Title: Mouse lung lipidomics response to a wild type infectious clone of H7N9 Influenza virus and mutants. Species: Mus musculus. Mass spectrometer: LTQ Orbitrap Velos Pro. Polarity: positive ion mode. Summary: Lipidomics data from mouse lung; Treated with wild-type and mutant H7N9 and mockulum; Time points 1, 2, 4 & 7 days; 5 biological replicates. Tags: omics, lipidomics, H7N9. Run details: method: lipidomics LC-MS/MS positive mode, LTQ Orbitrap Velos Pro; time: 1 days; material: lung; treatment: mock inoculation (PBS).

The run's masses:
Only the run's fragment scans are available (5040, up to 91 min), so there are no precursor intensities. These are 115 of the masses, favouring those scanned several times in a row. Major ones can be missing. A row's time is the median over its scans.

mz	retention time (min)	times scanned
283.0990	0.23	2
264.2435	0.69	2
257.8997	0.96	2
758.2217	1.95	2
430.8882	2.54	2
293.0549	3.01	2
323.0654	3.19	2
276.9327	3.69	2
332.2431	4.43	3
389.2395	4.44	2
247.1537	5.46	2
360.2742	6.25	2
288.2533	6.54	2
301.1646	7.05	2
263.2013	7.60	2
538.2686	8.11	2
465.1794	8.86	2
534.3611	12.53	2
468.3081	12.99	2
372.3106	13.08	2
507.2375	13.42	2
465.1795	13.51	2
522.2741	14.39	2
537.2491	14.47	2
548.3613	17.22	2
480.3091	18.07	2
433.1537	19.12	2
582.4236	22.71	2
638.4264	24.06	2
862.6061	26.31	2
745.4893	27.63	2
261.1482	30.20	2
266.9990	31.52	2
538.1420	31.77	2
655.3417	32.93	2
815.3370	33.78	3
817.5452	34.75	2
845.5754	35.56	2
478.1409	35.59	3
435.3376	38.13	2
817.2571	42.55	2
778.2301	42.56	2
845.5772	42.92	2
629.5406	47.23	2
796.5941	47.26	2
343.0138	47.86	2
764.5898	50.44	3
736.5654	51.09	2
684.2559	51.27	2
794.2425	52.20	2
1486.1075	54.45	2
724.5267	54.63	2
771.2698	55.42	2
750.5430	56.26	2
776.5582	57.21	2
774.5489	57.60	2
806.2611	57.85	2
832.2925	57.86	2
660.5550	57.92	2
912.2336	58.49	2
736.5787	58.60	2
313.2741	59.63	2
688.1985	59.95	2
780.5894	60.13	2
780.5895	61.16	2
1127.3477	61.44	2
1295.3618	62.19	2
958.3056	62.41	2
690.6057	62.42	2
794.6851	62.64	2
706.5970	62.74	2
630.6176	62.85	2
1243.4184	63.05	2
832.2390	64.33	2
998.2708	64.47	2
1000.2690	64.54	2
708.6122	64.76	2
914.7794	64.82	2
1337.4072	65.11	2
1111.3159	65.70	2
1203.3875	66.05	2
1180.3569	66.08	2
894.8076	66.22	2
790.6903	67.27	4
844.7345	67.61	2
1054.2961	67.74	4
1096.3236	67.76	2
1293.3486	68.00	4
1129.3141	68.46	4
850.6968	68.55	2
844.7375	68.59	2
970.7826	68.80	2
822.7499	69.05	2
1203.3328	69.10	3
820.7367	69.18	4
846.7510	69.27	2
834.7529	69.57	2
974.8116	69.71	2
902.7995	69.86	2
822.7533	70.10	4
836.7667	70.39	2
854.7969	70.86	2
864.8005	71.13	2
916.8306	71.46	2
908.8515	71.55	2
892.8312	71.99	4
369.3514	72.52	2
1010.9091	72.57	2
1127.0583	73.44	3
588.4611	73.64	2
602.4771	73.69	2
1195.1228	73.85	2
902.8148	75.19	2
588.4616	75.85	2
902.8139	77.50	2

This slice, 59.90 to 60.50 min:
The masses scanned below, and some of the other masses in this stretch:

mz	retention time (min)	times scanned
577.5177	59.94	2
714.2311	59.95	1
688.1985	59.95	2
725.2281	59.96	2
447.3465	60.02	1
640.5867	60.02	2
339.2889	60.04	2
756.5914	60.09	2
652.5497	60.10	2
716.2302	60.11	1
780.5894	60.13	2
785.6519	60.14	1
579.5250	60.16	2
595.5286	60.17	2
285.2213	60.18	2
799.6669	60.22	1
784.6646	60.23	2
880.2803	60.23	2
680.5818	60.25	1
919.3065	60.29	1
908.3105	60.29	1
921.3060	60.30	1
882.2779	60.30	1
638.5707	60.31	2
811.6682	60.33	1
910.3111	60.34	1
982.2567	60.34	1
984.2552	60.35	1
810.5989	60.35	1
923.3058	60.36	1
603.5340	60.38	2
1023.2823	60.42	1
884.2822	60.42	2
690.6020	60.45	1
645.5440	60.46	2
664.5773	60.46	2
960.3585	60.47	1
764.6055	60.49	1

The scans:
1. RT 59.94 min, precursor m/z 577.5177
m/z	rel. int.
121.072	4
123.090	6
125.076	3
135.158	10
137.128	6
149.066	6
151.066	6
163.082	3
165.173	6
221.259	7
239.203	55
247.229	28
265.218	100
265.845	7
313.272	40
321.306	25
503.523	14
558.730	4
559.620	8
Tentative composition C37H69O4+.

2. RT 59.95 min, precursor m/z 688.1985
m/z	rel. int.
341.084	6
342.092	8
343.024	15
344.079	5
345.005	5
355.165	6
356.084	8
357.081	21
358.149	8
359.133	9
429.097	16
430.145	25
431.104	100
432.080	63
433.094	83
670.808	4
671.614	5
Formula candidates: C34H35NNaO13+, score 0.11. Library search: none.

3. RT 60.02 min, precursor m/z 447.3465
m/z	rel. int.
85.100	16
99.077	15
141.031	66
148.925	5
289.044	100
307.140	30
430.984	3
Tentative composition C28H47O4+. Some main peaks are unassigned, so the spectrum may be mixed.

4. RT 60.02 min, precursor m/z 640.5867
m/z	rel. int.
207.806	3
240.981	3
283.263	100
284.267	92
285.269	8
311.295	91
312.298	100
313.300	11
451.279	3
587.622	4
Tentative composition C39H78NO5+.

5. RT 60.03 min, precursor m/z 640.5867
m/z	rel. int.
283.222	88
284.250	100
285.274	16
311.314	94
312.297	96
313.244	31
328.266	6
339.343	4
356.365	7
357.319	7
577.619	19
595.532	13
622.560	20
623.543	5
Tentative composition C39H78NO5+.

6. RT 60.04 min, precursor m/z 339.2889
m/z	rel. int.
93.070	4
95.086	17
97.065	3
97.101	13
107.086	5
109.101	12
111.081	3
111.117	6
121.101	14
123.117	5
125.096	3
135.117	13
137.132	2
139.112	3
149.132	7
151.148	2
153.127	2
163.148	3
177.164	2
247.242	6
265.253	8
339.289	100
Likely formula C21H40O4 ([M+H-H2O]+, ion C21H39O3+).
Annotated peaks:
- 93.070 C7H9+
- 95.086 C7H11+
- 97.065 C6H9O+
- 97.101 C7H13+
- 107.086 C8H11+
- 109.101 C8H13+
- 111.081 C7H11O+
- 111.117 C8H15+
- 121.101 C9H13+
- 123.117 C9H15+
- 125.096 C8H13O+
- 135.117 C10H15+
- 137.132 C10H17+
- 139.112 C9H15O+
- 149.132 C11H17+
- 151.148 C11H19+
- 153.127 C10H17O+
- 163.148 C12H19+
- 177.164 C13H21+
- 247.242 C18H31+ (loss of C3H8O3)
- 265.253 C18H33O+ (loss of C3H6O2)
- 339.289 precursor

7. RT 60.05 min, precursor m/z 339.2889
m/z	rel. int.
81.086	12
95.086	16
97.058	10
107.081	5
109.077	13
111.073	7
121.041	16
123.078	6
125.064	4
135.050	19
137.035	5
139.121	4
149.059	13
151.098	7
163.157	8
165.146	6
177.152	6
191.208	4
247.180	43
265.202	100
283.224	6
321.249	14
Composition C21H39O3+; not identified further. This scan alone may not settle the call. Some main peaks are unassigned, so the spectrum may be mixed.

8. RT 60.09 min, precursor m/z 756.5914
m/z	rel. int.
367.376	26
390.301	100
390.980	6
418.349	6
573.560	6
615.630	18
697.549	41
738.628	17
Composition C43H83NO7P+; not identified further. This scan alone may not settle the call.
Annotated peaks:
- 390.301 C24H40NO3+
- 573.560 C39H73O2+

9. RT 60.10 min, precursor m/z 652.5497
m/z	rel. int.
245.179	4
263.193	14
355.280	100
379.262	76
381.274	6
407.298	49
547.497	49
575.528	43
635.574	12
Composition C39H74NO6+; not identified further. This scan alone may not settle the call. Some main peaks are unassigned, so the spectrum may be mixed.

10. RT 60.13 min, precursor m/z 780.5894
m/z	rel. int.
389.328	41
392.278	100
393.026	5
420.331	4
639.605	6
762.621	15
Tentative composition C45H83NO7P+.
Annotated peaks:
- 389.328 C25H43NO2+•
- 392.278 C23H38NO4+
- 639.605 C44H79O2+

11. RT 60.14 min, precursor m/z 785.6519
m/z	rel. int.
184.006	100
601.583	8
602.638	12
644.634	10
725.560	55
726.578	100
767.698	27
Composition C45H90N2O6P+; not identified further. This scan alone may not settle the call.

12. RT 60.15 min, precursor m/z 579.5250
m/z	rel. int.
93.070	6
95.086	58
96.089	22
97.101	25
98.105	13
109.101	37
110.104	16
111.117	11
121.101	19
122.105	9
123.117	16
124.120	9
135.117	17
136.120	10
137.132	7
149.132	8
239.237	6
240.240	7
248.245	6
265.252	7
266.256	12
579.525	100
Fragments with one fitting formula: 149.132 C11H17+, 137.132 C10H17+, 135.117 C10H15+, 123.117 C9H15+, 121.101 C9H13+, 111.117 C8H15+, 109.101 C8H13+, 97.101 C7H13+, 95.086 C7H11+, 93.070 C7H9+. No confident formula. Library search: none.

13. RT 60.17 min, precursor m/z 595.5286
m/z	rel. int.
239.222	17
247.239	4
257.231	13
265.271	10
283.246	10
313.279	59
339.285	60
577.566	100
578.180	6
Tentative composition C37H71O5+. Some main peaks are unassigned, so the spectrum may be mixed.

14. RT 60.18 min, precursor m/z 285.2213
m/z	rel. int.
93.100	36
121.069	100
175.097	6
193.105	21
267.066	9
Composition C20H29O+; not identified further. This scan alone may not settle the call. Some main peaks are unassigned, so the spectrum may be mixed.

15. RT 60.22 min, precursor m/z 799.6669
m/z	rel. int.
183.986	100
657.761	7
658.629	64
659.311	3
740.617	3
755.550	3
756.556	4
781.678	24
Tentative composition C46H92N2O6P+. This scan alone may not settle the call.

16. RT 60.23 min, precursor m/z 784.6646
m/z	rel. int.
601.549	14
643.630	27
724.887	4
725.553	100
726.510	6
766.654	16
Tentative composition C46H90NO8+. Some main peaks are unassigned, so the spectrum may be mixed.

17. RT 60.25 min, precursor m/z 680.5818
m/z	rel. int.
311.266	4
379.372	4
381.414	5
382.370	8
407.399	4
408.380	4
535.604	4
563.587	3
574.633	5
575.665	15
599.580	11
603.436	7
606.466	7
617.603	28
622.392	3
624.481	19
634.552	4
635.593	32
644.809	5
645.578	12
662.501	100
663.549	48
Likely inorganic or metal-containing ion.

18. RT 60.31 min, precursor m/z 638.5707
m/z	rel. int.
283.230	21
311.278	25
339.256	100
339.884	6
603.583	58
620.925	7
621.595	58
Tentative composition C39H76NO5+. Some main peaks are unassigned, so the spectrum may be mixed.

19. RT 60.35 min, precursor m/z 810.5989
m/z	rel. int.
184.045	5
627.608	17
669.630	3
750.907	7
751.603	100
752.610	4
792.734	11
Tentative composition C46H85NO8P+. Likely class: Glycerophospholipids.
Annotated peaks:
- 627.608 C43H79O2+
- 751.603 C45H84O6P+ (loss of CHNO2)

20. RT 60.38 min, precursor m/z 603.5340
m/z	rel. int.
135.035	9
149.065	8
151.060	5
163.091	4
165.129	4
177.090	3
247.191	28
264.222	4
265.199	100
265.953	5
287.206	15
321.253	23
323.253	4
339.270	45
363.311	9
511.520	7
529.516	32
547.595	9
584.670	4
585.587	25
Tentative composition C39H71O4+.

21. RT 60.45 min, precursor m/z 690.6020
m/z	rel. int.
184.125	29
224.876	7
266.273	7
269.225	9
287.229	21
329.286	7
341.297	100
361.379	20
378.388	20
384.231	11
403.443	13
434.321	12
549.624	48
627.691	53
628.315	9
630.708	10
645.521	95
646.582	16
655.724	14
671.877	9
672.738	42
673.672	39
Tentative composition C43H80NO5+. Some main peaks are unassigned, so the spectrum may be mixed.

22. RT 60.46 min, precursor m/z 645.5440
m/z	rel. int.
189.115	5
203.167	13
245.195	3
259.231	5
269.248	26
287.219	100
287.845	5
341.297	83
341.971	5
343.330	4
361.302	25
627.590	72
Composition C41H73O5+; not identified further. This scan alone may not settle the call.

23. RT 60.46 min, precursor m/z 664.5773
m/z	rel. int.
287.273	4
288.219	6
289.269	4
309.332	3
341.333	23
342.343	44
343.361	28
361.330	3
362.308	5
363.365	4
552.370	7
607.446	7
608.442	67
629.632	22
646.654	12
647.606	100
Tentative composition C41H76NO5+. What was isolated is the M+2 isotope of that ion.

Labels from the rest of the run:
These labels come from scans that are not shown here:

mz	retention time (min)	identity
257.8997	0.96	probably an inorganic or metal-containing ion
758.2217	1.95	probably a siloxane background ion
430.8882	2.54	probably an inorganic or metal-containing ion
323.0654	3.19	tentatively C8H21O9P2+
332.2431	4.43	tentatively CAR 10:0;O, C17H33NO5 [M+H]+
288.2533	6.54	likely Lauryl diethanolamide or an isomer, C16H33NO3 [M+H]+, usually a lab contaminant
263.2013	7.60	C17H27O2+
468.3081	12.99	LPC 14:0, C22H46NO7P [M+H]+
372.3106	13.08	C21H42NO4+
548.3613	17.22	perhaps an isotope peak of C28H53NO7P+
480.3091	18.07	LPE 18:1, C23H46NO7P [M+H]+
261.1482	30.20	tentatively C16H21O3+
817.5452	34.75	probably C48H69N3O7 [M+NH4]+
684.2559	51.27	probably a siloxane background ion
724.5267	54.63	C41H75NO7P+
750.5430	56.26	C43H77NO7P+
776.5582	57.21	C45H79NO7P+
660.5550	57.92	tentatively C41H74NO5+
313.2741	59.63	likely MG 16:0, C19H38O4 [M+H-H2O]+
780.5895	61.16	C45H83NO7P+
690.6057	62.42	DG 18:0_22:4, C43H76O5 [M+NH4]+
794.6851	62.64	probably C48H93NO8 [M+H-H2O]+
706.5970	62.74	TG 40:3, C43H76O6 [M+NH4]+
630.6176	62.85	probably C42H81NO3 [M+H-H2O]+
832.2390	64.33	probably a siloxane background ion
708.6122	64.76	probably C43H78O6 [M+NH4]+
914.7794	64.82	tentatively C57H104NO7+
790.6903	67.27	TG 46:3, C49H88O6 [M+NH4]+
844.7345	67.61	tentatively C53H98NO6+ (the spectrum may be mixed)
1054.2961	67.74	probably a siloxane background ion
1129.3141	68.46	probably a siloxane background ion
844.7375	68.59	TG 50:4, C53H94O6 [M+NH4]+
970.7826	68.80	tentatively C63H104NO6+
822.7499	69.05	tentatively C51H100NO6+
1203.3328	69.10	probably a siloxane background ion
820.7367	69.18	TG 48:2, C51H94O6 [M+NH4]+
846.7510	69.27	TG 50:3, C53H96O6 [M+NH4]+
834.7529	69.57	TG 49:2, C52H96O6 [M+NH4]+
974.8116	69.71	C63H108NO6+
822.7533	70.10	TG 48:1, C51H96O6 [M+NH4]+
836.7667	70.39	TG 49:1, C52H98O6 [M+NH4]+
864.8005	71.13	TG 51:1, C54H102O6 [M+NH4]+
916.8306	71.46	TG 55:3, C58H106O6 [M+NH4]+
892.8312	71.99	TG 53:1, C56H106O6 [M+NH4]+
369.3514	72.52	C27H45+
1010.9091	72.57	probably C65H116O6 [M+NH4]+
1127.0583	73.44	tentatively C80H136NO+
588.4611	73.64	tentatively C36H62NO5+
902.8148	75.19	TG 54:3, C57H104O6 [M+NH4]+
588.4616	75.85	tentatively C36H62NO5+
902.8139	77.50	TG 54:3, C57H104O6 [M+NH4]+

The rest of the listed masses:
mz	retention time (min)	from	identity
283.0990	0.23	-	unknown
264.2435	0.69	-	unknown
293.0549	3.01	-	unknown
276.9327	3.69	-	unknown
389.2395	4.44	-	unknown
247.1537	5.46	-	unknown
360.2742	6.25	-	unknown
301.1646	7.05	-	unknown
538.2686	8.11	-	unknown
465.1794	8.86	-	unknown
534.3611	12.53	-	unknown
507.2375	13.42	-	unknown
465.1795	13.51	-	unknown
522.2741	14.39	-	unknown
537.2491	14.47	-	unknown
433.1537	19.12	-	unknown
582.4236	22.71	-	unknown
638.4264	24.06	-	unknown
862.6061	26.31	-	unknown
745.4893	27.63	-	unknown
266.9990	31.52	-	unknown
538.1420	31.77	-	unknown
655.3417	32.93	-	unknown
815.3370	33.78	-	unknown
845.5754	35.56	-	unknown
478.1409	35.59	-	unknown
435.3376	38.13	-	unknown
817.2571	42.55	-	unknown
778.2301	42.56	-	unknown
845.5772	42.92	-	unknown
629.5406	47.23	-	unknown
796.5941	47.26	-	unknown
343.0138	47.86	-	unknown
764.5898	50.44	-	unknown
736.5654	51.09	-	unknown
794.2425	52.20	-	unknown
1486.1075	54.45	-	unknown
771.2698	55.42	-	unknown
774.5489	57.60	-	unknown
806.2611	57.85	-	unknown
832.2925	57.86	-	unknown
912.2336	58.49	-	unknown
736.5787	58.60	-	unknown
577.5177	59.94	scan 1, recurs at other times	tentatively C37H69O4+ (perhaps background, or a peak's tail)
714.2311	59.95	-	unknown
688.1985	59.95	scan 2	unknown
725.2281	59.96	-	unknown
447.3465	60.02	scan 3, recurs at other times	tentatively C28H47O4+ (the spectrum may be mixed) (perhaps background, or a peak's tail)
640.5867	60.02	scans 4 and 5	tentatively C39H78NO5+
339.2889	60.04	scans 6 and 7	probably C21H40O4 [M+H-H2O]+
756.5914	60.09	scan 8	probably C43H83NO7P+
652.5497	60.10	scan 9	probably C39H74NO6+ (the spectrum may be mixed)
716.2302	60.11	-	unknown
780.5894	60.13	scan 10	tentatively C45H83NO7P+
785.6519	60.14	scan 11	probably C45H90N2O6P+
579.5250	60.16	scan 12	unknown
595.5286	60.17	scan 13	tentatively C37H71O5+ (the spectrum may be mixed)
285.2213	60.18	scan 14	probably C20H29O+ (the spectrum may be mixed)
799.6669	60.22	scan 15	tentatively C46H92N2O6P+
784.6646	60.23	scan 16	tentatively C46H90NO8+ (the spectrum may be mixed)
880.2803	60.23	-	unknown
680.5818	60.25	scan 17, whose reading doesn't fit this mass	unknown
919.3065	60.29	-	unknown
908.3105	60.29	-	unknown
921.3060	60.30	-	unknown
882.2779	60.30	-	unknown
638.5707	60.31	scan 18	tentatively C39H76NO5+ (the spectrum may be mixed)
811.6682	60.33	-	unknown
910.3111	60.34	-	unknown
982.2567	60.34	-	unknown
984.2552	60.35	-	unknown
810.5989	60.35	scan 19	tentatively C46H85NO8P+
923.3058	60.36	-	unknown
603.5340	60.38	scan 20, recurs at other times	tentatively C39H71O4+ (perhaps background, or a peak's tail)
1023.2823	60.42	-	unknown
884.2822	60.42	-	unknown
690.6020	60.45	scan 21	tentatively C43H80NO5+ (the spectrum may be mixed)
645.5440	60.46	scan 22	probably C41H73O5+
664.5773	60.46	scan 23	perhaps an isotope peak of C41H76NO5+
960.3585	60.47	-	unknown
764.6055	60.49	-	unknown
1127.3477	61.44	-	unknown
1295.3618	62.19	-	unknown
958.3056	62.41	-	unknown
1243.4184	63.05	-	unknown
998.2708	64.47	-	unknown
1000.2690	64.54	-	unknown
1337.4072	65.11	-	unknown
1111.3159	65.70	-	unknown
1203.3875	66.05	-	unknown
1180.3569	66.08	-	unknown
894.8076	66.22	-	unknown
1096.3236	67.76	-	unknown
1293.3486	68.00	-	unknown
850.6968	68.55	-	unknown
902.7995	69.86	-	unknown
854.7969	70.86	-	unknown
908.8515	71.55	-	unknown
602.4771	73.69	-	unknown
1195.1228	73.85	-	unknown